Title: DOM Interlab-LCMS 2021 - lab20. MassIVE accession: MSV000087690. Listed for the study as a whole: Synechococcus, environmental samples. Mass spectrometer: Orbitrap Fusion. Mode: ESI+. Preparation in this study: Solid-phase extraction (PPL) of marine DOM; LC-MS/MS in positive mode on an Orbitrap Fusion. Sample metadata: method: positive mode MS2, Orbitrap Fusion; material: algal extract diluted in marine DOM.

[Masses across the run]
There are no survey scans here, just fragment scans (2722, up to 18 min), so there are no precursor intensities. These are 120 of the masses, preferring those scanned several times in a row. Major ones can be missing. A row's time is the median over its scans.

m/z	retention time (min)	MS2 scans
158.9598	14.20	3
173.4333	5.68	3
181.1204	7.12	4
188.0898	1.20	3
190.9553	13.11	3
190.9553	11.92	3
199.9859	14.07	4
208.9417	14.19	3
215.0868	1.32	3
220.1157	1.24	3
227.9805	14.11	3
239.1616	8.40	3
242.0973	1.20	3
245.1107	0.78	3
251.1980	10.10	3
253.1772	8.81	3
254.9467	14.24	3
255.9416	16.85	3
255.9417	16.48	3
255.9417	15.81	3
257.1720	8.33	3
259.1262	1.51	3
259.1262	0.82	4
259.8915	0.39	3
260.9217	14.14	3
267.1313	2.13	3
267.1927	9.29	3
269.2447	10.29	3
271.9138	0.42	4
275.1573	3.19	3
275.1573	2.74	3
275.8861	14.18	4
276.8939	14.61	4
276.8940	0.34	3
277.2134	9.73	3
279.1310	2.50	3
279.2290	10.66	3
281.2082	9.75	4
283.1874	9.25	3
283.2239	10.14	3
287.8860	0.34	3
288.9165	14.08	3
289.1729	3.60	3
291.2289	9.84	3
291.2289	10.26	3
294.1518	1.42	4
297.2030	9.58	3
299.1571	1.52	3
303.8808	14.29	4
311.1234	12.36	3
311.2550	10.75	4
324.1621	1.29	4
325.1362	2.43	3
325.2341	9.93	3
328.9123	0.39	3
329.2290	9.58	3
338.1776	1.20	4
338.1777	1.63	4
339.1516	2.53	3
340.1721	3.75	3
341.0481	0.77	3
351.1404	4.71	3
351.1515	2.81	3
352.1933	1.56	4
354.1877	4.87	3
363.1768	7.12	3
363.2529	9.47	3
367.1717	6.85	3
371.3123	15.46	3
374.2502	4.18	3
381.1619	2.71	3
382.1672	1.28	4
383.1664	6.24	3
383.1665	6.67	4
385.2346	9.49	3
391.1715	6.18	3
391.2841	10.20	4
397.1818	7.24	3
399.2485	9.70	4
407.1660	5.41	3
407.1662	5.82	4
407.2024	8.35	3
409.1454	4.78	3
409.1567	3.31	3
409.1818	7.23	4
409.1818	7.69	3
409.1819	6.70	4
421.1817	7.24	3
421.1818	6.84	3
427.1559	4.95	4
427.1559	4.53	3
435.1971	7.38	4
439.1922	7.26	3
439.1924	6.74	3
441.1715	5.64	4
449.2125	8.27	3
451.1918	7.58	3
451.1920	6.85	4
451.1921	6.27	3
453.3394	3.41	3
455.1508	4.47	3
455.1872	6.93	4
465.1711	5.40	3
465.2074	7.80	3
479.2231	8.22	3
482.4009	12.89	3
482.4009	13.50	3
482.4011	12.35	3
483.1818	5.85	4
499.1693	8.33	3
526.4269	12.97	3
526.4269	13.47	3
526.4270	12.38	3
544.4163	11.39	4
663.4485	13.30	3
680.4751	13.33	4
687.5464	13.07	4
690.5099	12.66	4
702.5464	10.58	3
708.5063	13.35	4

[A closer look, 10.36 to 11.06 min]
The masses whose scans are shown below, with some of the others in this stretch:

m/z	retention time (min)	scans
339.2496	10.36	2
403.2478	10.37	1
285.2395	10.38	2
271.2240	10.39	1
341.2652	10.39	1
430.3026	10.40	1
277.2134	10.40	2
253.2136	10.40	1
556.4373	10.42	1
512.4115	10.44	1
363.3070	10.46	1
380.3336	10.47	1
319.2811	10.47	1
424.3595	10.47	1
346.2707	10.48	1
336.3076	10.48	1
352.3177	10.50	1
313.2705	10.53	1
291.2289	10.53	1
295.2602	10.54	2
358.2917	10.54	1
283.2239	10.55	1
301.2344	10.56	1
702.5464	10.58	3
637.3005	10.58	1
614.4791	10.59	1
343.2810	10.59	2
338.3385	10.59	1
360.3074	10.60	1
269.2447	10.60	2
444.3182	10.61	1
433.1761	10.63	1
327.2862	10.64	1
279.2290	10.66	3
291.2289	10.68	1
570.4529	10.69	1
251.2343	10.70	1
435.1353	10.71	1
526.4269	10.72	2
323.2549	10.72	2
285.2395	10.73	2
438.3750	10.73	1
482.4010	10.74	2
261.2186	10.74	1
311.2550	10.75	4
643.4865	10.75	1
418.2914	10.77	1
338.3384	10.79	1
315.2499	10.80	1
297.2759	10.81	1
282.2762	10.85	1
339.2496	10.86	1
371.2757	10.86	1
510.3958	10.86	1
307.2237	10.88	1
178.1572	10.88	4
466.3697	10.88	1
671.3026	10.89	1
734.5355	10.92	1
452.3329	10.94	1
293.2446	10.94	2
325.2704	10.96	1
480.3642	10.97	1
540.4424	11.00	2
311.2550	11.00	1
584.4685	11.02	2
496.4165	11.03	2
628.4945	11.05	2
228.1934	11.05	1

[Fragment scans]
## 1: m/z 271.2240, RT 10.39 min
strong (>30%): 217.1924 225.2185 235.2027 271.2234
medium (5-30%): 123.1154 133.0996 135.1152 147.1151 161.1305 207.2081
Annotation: Composition C16H31O3+; not identified further. Confidence 1.00. Class: Fatty Acyls.
Peaks:
271.2234 C16H31O3+ (precursor)
235.2027 C16H27O+ (2 H2O lost)
225.2185 C15H29O+ (CH2O2 lost)
217.1924 C16H25+ (3 H2O lost)
207.2081 C15H27+ (CH2O2 + H2O lost)
147.1151 C11H15+
135.1152 C10H15+
133.0996 C10H13+
123.1154 C9H15+ (C7H16O3 lost)

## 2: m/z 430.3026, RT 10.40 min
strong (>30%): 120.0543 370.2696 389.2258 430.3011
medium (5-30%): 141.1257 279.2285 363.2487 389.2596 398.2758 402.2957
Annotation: C25H40N3O3+; most likely C25H39N3O3 as [M+H]+. No structure assigned. Confidence 0.78.
Peaks:
430.3011 C25H40N3O3+ (precursor)
398.2758 C24H36N3O2+ (CH4O lost)
370.2696 C24H36NO2+ (CH4N2O lost)
279.2285 C18H31O2+ (C7H9N3O lost)
141.1257 C9H17O+
120.0543 C6H6N3+

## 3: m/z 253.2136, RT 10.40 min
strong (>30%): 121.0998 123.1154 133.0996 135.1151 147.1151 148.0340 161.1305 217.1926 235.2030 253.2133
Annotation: Composition C16H29O2+; not identified further. This ion alone may not settle the call. Confidence 0.98.
Peaks:
253.2133 C16H29O2+ (precursor)
235.2030 C16H27O+ (H2O lost)
217.1926 C16H25+ (2 H2O lost)
135.1151 C10H15+ (C6H14O2 lost)
133.0996 C10H13+
123.1154 C9H15+ (C7H14O2 lost)
121.0998 C9H13+ (C7H16O2 lost)

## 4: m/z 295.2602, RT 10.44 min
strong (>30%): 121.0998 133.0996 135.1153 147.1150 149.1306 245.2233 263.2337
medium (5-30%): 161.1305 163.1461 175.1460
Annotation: C19H35O2+; most likely C19H34O2 as [M+H]+. No structure assigned. Confidence 0.77. Class: Fatty Acyls.
Peaks:
263.2337 C18H31O+ (CH4O lost)
245.2233 C18H29+
163.1461 C12H19+ (C7H16O2 lost)
161.1305 C12H17+
149.1306 C11H17+ (C8H18O2 lost)
147.1150 C11H15+
135.1153 C10H15+ (C9H20O2 lost)
133.0996 C10H13+
121.0998 C9H13+ (C10H22O2 lost)

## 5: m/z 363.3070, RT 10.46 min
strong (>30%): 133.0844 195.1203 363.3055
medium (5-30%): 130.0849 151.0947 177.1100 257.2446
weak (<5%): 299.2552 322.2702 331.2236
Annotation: Composition C20H43O5+; not identified further. Confidence 1.00. Class: Organooxygen compounds.
Peaks:
363.3055 C20H43O5+ (precursor)
257.2446 C16H33O2+ (C4H10O3 lost)
195.1203 C8H19O5+ (C12H24 lost)
151.0947 C6H15O4+

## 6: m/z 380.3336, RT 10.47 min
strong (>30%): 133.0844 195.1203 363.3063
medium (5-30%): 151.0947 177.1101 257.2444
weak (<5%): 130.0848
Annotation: Likely 3,6,9,12-Tetraoxatetracosan-1-ol, CCCCCCCCCCCCOCCOCCOCCOCCO or a close isomer (C20H42O5, [M+NH4]+). Confidence 0.77. Class: Organooxygen compounds.
Peaks:
363.3063 C20H43O5+ (NH3 lost)
195.1203 C8H19O5+ (C12H27N lost)
151.0947 C6H15O4+

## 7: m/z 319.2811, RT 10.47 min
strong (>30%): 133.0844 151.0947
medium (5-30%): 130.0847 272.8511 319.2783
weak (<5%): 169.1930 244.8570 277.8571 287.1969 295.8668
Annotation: C18H39O4+; most likely C18H38O4 as [M+H]+. No structure assigned. Confidence 0.96.
Peaks:
319.2783 C18H39O4+ (precursor)
151.0947 C6H15O4+ (C12H24 lost)
Ranked candidates for C18H38O4 [M+H]+:
Triethylene Glycol Monododecyl Ether, CCCCCCCCCCCCOCCOCCOCCO: 0.21
something else: 0.79

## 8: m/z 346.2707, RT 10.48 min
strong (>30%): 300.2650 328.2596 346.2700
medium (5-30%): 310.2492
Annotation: Composition C22H36NO2+; not identified further. Confidence 1.00.
Peaks:
346.2700 C22H36NO2+ (precursor)
328.2596 C22H34NO+ (H2O lost)
310.2492 C22H32N+ (2 H2O lost)
300.2650 C21H34N+ (CH2O2 lost)

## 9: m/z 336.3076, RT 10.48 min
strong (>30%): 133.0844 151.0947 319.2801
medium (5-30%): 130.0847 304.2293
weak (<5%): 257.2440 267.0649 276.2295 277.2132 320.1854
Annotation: Appears at about the same time as scan 7, and the two masses fit one molecule, C18H38O4, as [M+H]+ there and [M+NH4]+ here. Likely Triethylene Glycol Monododecyl Ether, CCCCCCCCCCCCOCCOCCOCCO or a close isomer (C18H38O4, [M+NH4]+). Confidence 0.75. Class: Organooxygen compounds.
Peaks:
319.2801 C18H39O4+ (NH3 lost)
151.0947 C6H15O4+ (C12H27N lost)

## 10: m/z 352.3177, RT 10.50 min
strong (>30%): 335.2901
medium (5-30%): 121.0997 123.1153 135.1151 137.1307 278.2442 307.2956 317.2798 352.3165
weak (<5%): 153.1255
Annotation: Composition C22H42NO2+; not identified further. Confidence 0.99.
Peaks:
352.3165 C22H42NO2+ (precursor)
335.2901 C22H39O2+ (NH3 lost)
317.2798 C22H37O+ (H2O + NH3 lost)
307.2956 C21H39O+ (CH3NO lost)
278.2442 C18H32NO+ (C4H10O lost)
153.1255 C10H17O+ (C12H25NO lost)
137.1307 C10H17+
135.1151 C10H15+
123.1153 C9H15+
121.0997 C9H13+

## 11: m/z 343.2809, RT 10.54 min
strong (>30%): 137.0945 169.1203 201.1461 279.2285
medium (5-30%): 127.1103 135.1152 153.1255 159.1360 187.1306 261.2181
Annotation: C20H39O4+; most likely C20H38O4 as [M+H]+. No structure assigned. Confidence 0.78.
Peaks:
279.2285 C18H31O2+
261.2181 C18H29O+
201.1461 C11H21O3+ (C9H18O lost)
187.1306 C10H19O3+ (C10H20O lost)
169.1203 C10H17O2+ (C10H22O2 lost)
159.1360 C9H19O2+ (C11H20O2 lost)
153.1255 C10H17O+ (C10H22O3 lost)
137.0945 C9H13O+
135.1152 C10H15+
127.1103 C8H15O+
Ranked candidates for C20H38O4 [M+H]+:
Dimethyl octadecanedioate, COC(=O)CCCCCCCCCCCCCCCCC(=O)OC: 0.19
18-ethoxy-18-oxooctadecanoic acid, CCOC(=O)CCCCCCCCCCCCCCCCC(=O)O: 0.09
dimethyl 9-methylheptadecanedioate, COC(=O)CCCCCCCC(C)CCCCCCCC(=O)OC: 0.05
something else: 0.67

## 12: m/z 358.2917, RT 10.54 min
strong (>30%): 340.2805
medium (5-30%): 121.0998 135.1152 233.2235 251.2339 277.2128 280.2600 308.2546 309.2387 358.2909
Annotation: Composition C20H40NO4+; not identified further. Confidence 1.00.
Peaks:
358.2909 C20H40NO4+ (precursor)
340.2805 C20H38NO3+ (H2O lost)
309.2387 C19H33O3+
308.2546 C19H34NO2+
280.2600 C18H34NO+ (C2H6O3 lost)
277.2128 C18H29O2+
251.2339 C17H31O+ (C3H9NO3 lost)
233.2235 C17H29+
135.1152 C10H15+
121.0998 C9H13+

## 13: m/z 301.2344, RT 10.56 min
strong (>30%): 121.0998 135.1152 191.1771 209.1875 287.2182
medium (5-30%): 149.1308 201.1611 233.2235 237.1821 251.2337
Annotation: C17H33O4+; most likely C17H32O4 as [M+H]+. No structure assigned. Confidence 0.99.
Peaks:
287.2182 C16H31O4+ (CH2 lost)
237.1821 C15H25O2+
209.1875 C14H25O+ (C3H8O3 lost)
201.1611 C15H21+
191.1771 C14H23+
149.1308 C11H17+
135.1152 C10H15+
121.0998 C9H13+

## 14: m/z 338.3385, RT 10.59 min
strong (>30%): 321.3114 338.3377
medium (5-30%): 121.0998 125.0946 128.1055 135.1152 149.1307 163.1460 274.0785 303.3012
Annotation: Level 3: C22H43NO | [M+H]+ | FA 22:1 amide or isomer.
Peaks:
338.3377 C22H44NO+ (precursor)
321.3114 C22H41O+ (NH3 lost)
303.3012 C22H39+ (H2O + NH3 lost)
163.1460 C12H19+
149.1307 C11H17+
135.1152 C10H15+
128.1055 C7H14NO+
121.0998 C9H13+

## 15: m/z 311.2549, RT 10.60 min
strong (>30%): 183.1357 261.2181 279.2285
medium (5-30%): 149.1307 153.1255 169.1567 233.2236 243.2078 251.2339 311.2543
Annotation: Composition C19H35O3+; not identified further. Confidence 1.00. Class: Fatty Acyls.
Peaks:
311.2543 C19H35O3+ (precursor)
279.2285 C18H31O2+ (CH4O lost)
261.2181 C18H29O+
251.2339 C17H31O+ (C2H4O2 lost)
243.2078 C18H27+
233.2236 C17H29+ (C2H6O3 lost)
183.1357 C11H19O2+ (C8H16O lost)
169.1567 C11H21O+ (C8H14O2 lost)
153.1255 C10H17O+ (C9H18O2 lost)
149.1307 C11H17+ (C8H18O3 lost)

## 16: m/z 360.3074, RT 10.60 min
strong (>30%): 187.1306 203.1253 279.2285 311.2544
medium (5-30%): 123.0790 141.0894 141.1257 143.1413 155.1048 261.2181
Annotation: Elutes with scan 11, and the two masses fit one molecule, C20H38O4, as [M+H]+ there and [M+NH4]+ here. The ion is then C20H42NO4+.
Peaks:
311.2544 C19H35O3+
279.2285 C18H31O2+
261.2181 C18H29O+
203.1253 C10H19O4+ (C10H23N lost)
187.1306 C10H19O3+ (C10H23NO lost)
155.1048 C9H15O2+
143.1413 C9H19O+
141.1257 C9H17O+
141.0894 C8H13O2+
123.0790 C8H11O+

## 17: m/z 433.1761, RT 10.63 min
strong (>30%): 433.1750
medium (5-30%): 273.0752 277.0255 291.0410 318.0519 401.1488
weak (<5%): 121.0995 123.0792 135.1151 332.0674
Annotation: Neutral losses: CH4O to 401.1488. Low-mass fragments fit 135.1151 C10H15+, 123.0792 C8H11O+, 121.0995 C9H13+. Ranked ion formulas (unconfirmed): C22H27ClFN4O2+ 0.15. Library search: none.

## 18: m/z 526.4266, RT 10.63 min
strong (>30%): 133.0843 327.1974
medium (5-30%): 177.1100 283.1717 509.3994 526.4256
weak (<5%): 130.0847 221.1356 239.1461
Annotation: C27H60NO8+; most likely C27H56O8 as [M+NH4]+. No structure assigned. Confidence 0.90. Class: Organooxygen compounds.
Peaks:
526.4256 C27H60NO8+ (precursor)
509.3994 C27H57O8+ (NH3 lost)
327.1974 C14H31O8+ (C13H29N lost)
283.1717 C12H27O7+
239.1461 C10H23O6+

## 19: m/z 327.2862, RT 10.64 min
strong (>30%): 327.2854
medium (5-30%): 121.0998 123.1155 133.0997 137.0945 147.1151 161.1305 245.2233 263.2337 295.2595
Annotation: Composition C20H39O3+; not identified further. Confidence 1.00.
Peaks:
327.2854 C20H39O3+ (precursor)
295.2595 C19H35O2+ (CH4O lost)
263.2337 C18H31O+
245.2233 C18H29+
161.1305 C12H17+
147.1151 C11H15+
137.0945 C9H13O+
133.0997 C10H13+
123.1155 C9H15+
121.0998 C9H13+

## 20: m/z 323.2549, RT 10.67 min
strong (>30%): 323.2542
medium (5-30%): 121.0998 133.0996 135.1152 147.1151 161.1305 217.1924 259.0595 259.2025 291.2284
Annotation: Composition C20H35O3+; not identified further. Confidence 0.99.
Peaks:
323.2542 C20H35O3+ (precursor)
291.2284 C19H31O2+ (CH4O lost)
259.2025 C18H27O+
217.1924 C16H25+ (C4H10O3 lost)
161.1305 C12H17+ (C8H18O3 lost)
147.1151 C11H15+ (C9H20O3 lost)
135.1152 C10H15+ (C10H20O3 lost)
133.0996 C10H13+ (C10H22O3 lost)
121.0998 C9H13+

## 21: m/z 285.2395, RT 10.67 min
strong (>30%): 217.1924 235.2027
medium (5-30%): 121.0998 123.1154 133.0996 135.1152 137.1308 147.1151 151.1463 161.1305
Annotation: Composition C17H33O3+; not identified further. Confidence 1.00. Class: Fatty Acyls.
Peaks:
235.2027 C16H27O+
217.1924 C16H25+
151.1463 C11H19+ (C6H14O3 lost)
147.1151 C11H15+
137.1308 C10H17+ (C7H16O3 lost)
135.1152 C10H15+
133.0996 C10H13+
123.1154 C9H15+ (C8H18O3 lost)
121.0998 C9H13+

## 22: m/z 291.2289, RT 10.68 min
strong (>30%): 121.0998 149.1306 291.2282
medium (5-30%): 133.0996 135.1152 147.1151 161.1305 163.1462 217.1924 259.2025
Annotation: Composition C19H31O2+; not identified further. Confidence 1.00.
Peaks:
291.2282 C19H31O2+ (precursor)
259.2025 C18H27O+ (CH4O lost)
217.1924 C16H25+ (C3H6O2 lost)
163.1462 C12H19+ (C7H12O2 lost)
161.1305 C12H17+ (C7H14O2 lost)
149.1306 C11H17+ (C8H14O2 lost)
147.1151 C11H15+ (C8H16O2 lost)
135.1152 C10H15+ (C9H16O2 lost)
133.0996 C10H13+ (C9H18O2 lost)
121.0998 C9H13+ (C10H18O2 lost)

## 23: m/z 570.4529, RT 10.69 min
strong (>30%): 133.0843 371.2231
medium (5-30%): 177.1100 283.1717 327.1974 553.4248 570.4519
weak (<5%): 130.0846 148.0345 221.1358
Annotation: C29H64NO9+; most likely C29H60O9 as [M+NH4]+. No structure assigned. Confidence 0.93.
Peaks:
570.4519 C29H64NO9+ (precursor)
553.4248 C29H61O9+ (NH3 lost)
371.2231 C16H35O9+ (C13H29N lost)
327.1974 C14H31O8+
283.1717 C12H27O7+
221.1358 C10H21O5+
177.1100 C8H17O4+
133.0843 C6H13O3+
Ranked candidates for C29H60O9 [M+NH4]+:
CCCCCCCCCCCC(C)OCCOCCOCCOCCOCCOCCOCCOCCO: 0.23
CCCCCCCCCCCCCOCCOCCOCCOCCOCCOCCOCCOCCO: 0.06
CCCCCCC(CCCCCC)OCCOCCOCCOCCOCCOCCOCCOCCO (in silico): 0.03
something else: 0.68

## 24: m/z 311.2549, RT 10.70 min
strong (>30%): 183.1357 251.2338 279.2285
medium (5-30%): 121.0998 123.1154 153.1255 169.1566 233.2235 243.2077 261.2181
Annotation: Ion formula probably C19H35O3+. Confidence 0.79.
Peaks:
279.2285 C18H31O2+ (CH4O lost)
261.2181 C18H29O+
251.2338 C17H31O+ (C2H4O2 lost)
243.2077 C18H27+
233.2235 C17H29+ (C2H6O3 lost)
183.1357 C11H19O2+ (C8H16O lost)
169.1566 C11H21O+ (C8H14O2 lost)
153.1255 C10H17O+ (C9H18O2 lost)
123.1154 C9H15+ (C10H20O3 lost)
121.0998 C9H13+ (C10H22O3 lost)

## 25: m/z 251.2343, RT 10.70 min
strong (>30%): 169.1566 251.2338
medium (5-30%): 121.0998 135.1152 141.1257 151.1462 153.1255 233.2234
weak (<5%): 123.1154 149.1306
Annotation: Composition C17H31O+; not identified further. Confidence 1.00.
Peaks:
251.2338 C17H31O+ (precursor)
233.2234 C17H29+ (H2O lost)
169.1566 C11H21O+ (C6H10 lost)
153.1255 C10H17O+ (C7H14 lost)
151.1462 C11H19+ (C6H12O lost)
149.1306 C11H17+ (C6H14O lost)
141.1257 C9H17O+ (C8H14 lost)
135.1152 C10H15+ (C7H16O lost)
123.1154 C9H15+ (C8H16O lost)
121.0998 C9H13+ (C8H18O lost)

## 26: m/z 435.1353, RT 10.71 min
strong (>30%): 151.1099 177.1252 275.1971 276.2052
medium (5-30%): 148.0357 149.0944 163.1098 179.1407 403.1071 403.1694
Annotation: Low-mass fragments fit 163.1098 C11H15O+, 151.1099 C10H15O+, 149.0944 C10H13O+. No formula scored well. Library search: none.

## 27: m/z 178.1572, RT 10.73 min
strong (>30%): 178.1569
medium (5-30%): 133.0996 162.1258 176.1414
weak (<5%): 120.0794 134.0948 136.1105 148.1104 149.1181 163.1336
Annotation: C12H20N+; most likely C12H19N as [M+H]+. No structure assigned. Confidence 0.97. Class: Benzene and substituted derivatives.
Peaks:
178.1569 C12H20N+ (precursor)
163.1336 C11H17N+•
162.1258 C11H16N+ (CH4 lost)
149.1181 C10H15N+•
148.1104 C10H14N+ (C2H6 lost)
136.1105 C9H14N+ (C3H6 lost)
134.0948 C9H12N+ (C3H8 lost)
133.0996 C10H13+ (C2H7N lost)
120.0794 C8H10N+ (C4H10 lost)
Ranked candidates for C12H19N [M+H]+:
2,6-Diisopropylaniline, CC(C)c1cccc(C(C)C)c1N: 0.30
something else: 0.70

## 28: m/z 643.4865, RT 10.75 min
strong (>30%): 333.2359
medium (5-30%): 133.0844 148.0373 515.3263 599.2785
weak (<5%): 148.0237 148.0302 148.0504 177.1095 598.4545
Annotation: Tentatively the lipid FA 18:2;O methyl ester (C19H34O3, [2M+Na]+). This ion alone may not settle the call. Confidence 0.67.
Peaks:
333.2359 C19H34NaO3+

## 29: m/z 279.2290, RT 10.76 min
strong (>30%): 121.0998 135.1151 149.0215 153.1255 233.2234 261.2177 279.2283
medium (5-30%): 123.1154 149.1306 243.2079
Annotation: Composition C18H31O2+; not identified further. Possibly formed in the source. Confidence 1.00.
Peaks:
279.2283 C18H31O2+ (precursor)
261.2177 C18H29O+ (H2O lost)
243.2079 C18H27+ (2 H2O lost)
233.2234 C17H29+ (CH2O2 lost)
153.1255 C10H17O+ (C8H14O lost)
149.1306 C11H17+ (C7H14O2 lost)
135.1151 C10H15+ (C8H16O2 lost)
123.1154 C9H15+ (C9H16O2 lost)
121.0998 C9H13+ (C9H18O2 lost)

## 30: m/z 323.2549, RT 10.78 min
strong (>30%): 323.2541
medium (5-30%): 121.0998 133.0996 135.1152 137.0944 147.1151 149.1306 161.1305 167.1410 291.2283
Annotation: Composition C20H35O3+; not identified further. Confidence 0.99.
Peaks:
323.2541 C20H35O3+ (precursor)
291.2283 C19H31O2+ (CH4O lost)
167.1410 C11H19O+ (C9H16O2 lost)
161.1305 C12H17+ (C8H18O3 lost)
149.1306 C11H17+ (C9H18O3 lost)
147.1151 C11H15+ (C9H20O3 lost)
137.0944 C9H13O+ (C11H22O2 lost)
135.1152 C10H15+ (C10H20O3 lost)
133.0996 C10H13+ (C10H22O3 lost)
121.0998 C9H13+

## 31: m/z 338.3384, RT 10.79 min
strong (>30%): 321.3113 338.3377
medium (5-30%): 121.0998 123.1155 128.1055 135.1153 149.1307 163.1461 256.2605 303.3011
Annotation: Level 3: C22H43NO | [M+H]+ | FA 22:1 amide or isomer. Compound class: fatty acid amide.
Peaks:
338.3377 C22H44NO+ (precursor)
321.3113 C22H41O+ (NH3 lost)
303.3011 C22H39+ (H2O + NH3 lost)
163.1461 C12H19+
149.1307 C11H17+
135.1153 C10H15+
128.1055 C7H14NO+
123.1155 C9H15+
121.0998 C9H13+

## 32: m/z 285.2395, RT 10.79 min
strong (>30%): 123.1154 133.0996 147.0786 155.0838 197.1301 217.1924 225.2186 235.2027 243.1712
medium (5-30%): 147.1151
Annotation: Composition C17H33O3+; not identified further. Confidence 0.95.
Peaks:
235.2027 C16H27O+
225.2186 C15H29O+ (C2H4O2 lost)
217.1924 C16H25+
147.1151 C11H15+
133.0996 C10H13+
123.1154 C9H15+ (C8H18O3 lost)

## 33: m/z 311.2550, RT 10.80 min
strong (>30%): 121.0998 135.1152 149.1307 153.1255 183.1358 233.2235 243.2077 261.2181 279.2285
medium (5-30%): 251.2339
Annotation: Elutes with scan 28, and the two masses fit one molecule, C19H34O3, as [2M+Na]+ there and [M+H]+ here. Lipid FA 18:2;O methyl ester (C19H34O3, [M+H]+); chains and positions are not fixed. Confidence 0.91.
Peaks:
279.2285 C18H31O2+ (CH4O lost)
261.2181 C18H29O+
251.2339 C17H31O+ (C2H4O2 lost)
243.2077 C18H27+
233.2235 C17H29+ (C2H6O3 lost)
183.1358 C11H19O2+ (C8H16O lost)
153.1255 C10H17O+ (C9H18O2 lost)
149.1307 C11H17+ (C8H18O3 lost)
135.1152 C10H15+ (C9H20O3 lost)
121.0998 C9H13+ (C10H22O3 lost)

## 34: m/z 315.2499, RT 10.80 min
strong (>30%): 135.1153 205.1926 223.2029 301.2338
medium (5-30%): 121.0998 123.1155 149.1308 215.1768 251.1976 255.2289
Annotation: C18H35O4+; most likely C18H34O4 as [M+H]+. No structure assigned. Confidence 0.93.
Peaks:
301.2338 C17H33O4+ (CH2 lost)
255.2289 C16H31O2+ (C2H4O2 lost)
251.1976 C16H27O2+
223.2029 C15H27O+ (C3H8O3 lost)
215.1768 C16H23+
205.1926 C15H25+
149.1308 C11H17+
135.1153 C10H15+
123.1155 C9H15+ (C9H20O4 lost)
121.0998 C9H13+

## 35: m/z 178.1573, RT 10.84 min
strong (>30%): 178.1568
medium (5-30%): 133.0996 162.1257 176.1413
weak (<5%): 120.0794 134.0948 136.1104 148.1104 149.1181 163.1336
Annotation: C12H20N+; most likely C12H19N as [M+H]+. No structure assigned. Confidence 0.97. Class: Benzene and substituted derivatives.
Peaks:
178.1568 C12H20N+ (precursor)
163.1336 C11H17N+•
162.1257 C11H16N+ (CH4 lost)
149.1181 C10H15N+•
148.1104 C10H14N+ (C2H6 lost)
136.1104 C9H14N+ (C3H6 lost)
134.0948 C9H12N+ (C3H8 lost)
133.0996 C10H13+ (C2H7N lost)
120.0794 C8H10N+ (C4H10 lost)
Ranked candidates for C12H19N [M+H]+:
2,6-Diisopropylaniline, CC(C)c1cccc(C(C)C)c1N: 0.30
something else: 0.70

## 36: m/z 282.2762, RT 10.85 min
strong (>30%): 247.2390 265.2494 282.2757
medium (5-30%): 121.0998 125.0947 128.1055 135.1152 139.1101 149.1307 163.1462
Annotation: Composition C18H36NO+; not identified further. Confidence 1.00.
Peaks:
282.2757 C18H36NO+ (precursor)
265.2494 C18H33O+ (NH3 lost)
247.2390 C18H31+ (H2O + NH3 lost)
149.1307 C11H17+
139.1101 C9H15O+ (C9H21N lost)
135.1152 C10H15+
128.1055 C7H14NO+ (C11H22 lost)
125.0947 C8H13O+ (C10H23N lost)
121.0998 C9H13+

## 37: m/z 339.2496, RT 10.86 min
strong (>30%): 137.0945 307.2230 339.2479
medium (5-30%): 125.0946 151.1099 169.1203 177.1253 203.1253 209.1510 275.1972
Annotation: Composition C20H35O4+; not identified further. Confidence 1.00.
Peaks:
339.2479 C20H35O4+ (precursor)
307.2230 C19H31O3+ (CH4O lost)
275.1972 C18H27O2+
209.1510 C13H21O2+ (C7H14O2 lost)
203.1253 C10H19O4+ (C10H16 lost)
177.1253 C12H17O+ (C8H18O3 lost)
169.1203 C10H17O2+ (C10H18O2 lost)
151.1099 C10H15O+ (C10H20O3 lost)
137.0945 C9H13O+
125.0946 C8H13O+

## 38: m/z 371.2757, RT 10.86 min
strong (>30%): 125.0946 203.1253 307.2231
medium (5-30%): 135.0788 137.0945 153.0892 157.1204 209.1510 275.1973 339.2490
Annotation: C21H39O5+; most likely C21H38O5 as [M+H]+. No structure assigned. Confidence 0.96. Class: Fatty Acyls.
Peaks:
339.2490 C20H35O4+ (CH4O lost)
307.2231 C19H31O3+
275.1973 C18H27O2+
209.1510 C13H21O2+ (C8H18O3 lost)
203.1253 C10H19O4+ (C11H20O lost)
157.1204 C9H17O2+
153.0892 C9H13O2+
137.0945 C9H13O+
135.0788 C9H11O+
125.0946 C8H13O+

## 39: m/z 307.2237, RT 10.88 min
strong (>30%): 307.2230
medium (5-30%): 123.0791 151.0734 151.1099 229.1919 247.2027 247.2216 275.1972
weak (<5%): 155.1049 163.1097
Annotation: Composition C19H31O3+; not identified further. Possibly formed in the source. Confidence 1.00.
Peaks:
307.2230 C19H31O3+ (precursor)
275.1972 C18H27O2+ (CH4O lost)
247.2027 C17H27O+ (C2H4O2 lost)
229.1919 C17H25+ (C2H6O3 lost)
163.1097 C11H15O+ (C8H16O2 lost)
155.1049 C9H15O2+ (C10H16O lost)
151.1099 C10H15O+ (C9H16O2 lost)
151.0734 C9H11O2+ (C10H20O lost)
123.0791 C8H11O+ (C11H20O2 lost)

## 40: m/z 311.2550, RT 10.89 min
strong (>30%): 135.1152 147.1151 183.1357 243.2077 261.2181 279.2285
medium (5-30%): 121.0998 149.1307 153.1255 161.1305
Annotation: Elutes with scan 28, and the two masses fit one molecule, C19H34O3, as [2M+Na]+ there and [M+H]+ here. Lipid FA 18:2;O methyl ester (C19H34O3, [M+H]+); chains and positions are not fixed. Confidence 0.91.
Peaks:
279.2285 C18H31O2+ (CH4O lost)
261.2181 C18H29O+
243.2077 C18H27+
183.1357 C11H19O2+ (C8H16O lost)
161.1305 C12H17+
153.1255 C10H17O+ (C9H18O2 lost)
149.1307 C11H17+ (C8H18O3 lost)
147.1151 C11H15+
135.1152 C10H15+ (C9H20O3 lost)
121.0998 C9H13+ (C10H22O3 lost)

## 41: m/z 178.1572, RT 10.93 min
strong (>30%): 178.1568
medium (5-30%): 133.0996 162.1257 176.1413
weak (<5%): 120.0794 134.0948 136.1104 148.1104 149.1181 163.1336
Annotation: C12H20N+; most likely C12H19N as [M+H]+. No structure assigned. Confidence 0.97. Class: Benzene and substituted derivatives.
Peaks:
178.1568 C12H20N+ (precursor)
163.1336 C11H17N+•
162.1257 C11H16N+ (CH4 lost)
149.1181 C10H15N+•
148.1104 C10H14N+ (C2H6 lost)
136.1104 C9H14N+ (C3H6 lost)
134.0948 C9H12N+ (C3H8 lost)
133.0996 C10H13+ (C2H7N lost)
120.0794 C8H10N+ (C4H10 lost)
Ranked candidates for C12H19N [M+H]+:
2,6-Diisopropylaniline, CC(C)c1cccc(C(C)C)c1N: 0.30
something else: 0.70

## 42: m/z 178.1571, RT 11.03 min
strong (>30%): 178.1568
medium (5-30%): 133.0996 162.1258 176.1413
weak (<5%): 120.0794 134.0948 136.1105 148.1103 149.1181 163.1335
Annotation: C12H20N+; most likely C12H19N as [M+H]+. No structure assigned. Confidence 0.97. Class: Benzene and substituted derivatives.
Peaks:
178.1568 C12H20N+ (precursor)
163.1335 C11H17N+•
162.1258 C11H16N+ (CH4 lost)
149.1181 C10H15N+•
148.1103 C10H14N+ (C2H6 lost)
136.1105 C9H14N+ (C3H6 lost)
134.0948 C9H12N+ (C3H8 lost)
133.0996 C10H13+ (C2H7N lost)
120.0794 C8H10N+ (C4H10 lost)
Ranked candidates for C12H19N [M+H]+:
2,6-Diisopropylaniline, CC(C)c1cccc(C(C)C)c1N: 0.30
something else: 0.70

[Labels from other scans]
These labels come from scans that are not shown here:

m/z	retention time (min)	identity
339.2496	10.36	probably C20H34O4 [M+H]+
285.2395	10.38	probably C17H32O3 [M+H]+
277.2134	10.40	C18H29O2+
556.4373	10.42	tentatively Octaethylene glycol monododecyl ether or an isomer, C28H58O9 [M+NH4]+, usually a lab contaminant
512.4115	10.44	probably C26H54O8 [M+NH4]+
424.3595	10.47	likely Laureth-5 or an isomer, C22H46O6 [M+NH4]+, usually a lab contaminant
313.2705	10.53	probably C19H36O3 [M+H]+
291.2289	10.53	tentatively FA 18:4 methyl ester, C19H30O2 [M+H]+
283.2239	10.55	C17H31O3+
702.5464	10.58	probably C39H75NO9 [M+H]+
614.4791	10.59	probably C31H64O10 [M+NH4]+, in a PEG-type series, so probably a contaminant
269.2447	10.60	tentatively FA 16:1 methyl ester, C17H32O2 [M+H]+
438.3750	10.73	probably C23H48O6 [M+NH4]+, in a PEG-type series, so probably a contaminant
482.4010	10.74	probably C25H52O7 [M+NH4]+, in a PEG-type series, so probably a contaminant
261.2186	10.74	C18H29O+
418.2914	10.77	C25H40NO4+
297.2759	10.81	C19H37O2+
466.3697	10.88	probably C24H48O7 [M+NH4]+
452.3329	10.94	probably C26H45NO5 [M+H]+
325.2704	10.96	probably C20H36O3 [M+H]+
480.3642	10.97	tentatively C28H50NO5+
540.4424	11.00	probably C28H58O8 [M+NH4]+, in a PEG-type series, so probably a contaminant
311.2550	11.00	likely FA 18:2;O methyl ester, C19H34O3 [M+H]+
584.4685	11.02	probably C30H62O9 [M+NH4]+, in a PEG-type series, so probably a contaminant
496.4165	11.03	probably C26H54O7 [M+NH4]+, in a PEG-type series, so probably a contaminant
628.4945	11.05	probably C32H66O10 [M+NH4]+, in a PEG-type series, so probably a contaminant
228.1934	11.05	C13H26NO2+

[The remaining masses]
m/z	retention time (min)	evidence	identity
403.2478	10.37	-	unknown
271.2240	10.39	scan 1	C16H31O3+
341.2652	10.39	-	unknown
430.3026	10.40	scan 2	probably C25H39N3O3 [M+H]+
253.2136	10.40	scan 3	probably C16H29O2+
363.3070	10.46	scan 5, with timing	probably [M+H]+ of the molecule that gives 380.3336 (likely 3,6,9,12-Tetraoxatetracosan-1-ol or an isomer), usually a lab contaminant
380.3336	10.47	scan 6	likely 3,6,9,12-Tetraoxatetracosan-1-ol or an isomer, C20H42O5 [M+NH4]+, usually a lab contaminant
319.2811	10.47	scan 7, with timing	probably [M+H]+ of the molecule that gives 336.3076 (likely Triethylene Glycol Monododecyl Ether or an isomer), usually a lab contaminant
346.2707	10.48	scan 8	C22H36NO2+
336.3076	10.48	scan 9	likely Triethylene Glycol Monododecyl Ether or an isomer, C18H38O4 [M+NH4]+, usually a lab contaminant
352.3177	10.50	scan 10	C22H42NO2+
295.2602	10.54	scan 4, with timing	probably [M+H-H2O]+ of the molecule that gives 313.2705 (C19H36O3)
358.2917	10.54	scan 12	C20H40NO4+
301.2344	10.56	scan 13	probably C17H32O4 [M+H]+
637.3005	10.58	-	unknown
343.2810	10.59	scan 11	probably C20H38O4 [M+H]+
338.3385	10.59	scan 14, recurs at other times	tentatively FA 22:1 amide or an isomer, C22H43NO [M+H]+, usually a lab contaminant (perhaps background, or a peak's tail)
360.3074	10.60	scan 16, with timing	probably [M+NH4]+ of the molecule that gives 343.2810 (C20H38O4)
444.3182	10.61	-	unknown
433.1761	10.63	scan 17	unknown
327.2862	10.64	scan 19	C20H39O3+
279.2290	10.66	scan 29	C18H31O2+
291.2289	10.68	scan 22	C19H31O2+
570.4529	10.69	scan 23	probably C29H60O9 [M+NH4]+, in a PEG-type series, so probably a contaminant
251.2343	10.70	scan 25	C17H31O+
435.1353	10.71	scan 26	unknown
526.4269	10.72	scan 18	probably C27H56O8 [M+NH4]+, in a PEG-type series, so probably a contaminant
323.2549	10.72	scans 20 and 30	C20H35O3+
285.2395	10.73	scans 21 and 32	C17H33O3+
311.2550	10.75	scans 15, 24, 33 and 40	FA 18:2;O methyl ester, C19H34O3 [M+H]+
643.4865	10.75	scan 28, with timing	probably [2M+Na]+ of the molecule that gives 311.2550 (FA 18:2;O methyl ester)
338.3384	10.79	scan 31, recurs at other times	tentatively FA 22:1 amide or an isomer, C22H43NO [M+H]+, usually a lab contaminant (perhaps background, or a peak's tail)
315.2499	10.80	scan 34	probably C18H34O4 [M+H]+
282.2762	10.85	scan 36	C18H36NO+
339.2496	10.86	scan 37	C20H35O4+
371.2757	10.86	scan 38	probably C21H38O5 [M+H]+
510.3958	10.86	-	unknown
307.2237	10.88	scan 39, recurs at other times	C19H31O3+ (perhaps background, or a peak's tail)
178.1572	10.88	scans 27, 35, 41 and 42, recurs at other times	probably C12H19N [M+H]+ (perhaps background, or a peak's tail)
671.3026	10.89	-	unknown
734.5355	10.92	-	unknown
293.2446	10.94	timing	probably [M+H-H2O]+ of the molecule that gives 311.2550 (likely FA 18:2;O methyl ester)

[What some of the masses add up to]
- At 10.47 min, 2 masses probably come from one molecule, likely 3,6,9,12-Tetraoxatetracosan-1-ol or an isomer (C20H42O5), usually a lab contaminant: 380.3336 [M+NH4]+ and 363.3070 [M+H]+.
- At 10.48 min, 2 masses probably come from one molecule, likely Triethylene Glycol Monododecyl Ether or an isomer (C18H38O4), usually a lab contaminant: 336.3076 [M+NH4]+ and 319.2811 [M+H]+.
- At 10.53 min, 2 masses probably come from one molecule, C19H36O3: 313.2705 [M+H]+ and 295.2602 [M+H-H2O]+.
- At 10.59 min, 2 masses probably come from one molecule, C20H38O4: 343.2810 [M+H]+ and 360.3074 [M+NH4]+.
- At 10.75 min, 2 masses probably come from one molecule, FA 18:2;O methyl ester (C19H34O3): 311.2550 [M+H]+ and 643.4865 [2M+Na]+.
- At 11.00 min, 2 masses probably come from one molecule, likely FA 18:2;O methyl ester (C19H34O3): 311.2550 [M+H]+ and 293.2446 [M+H-H2O]+.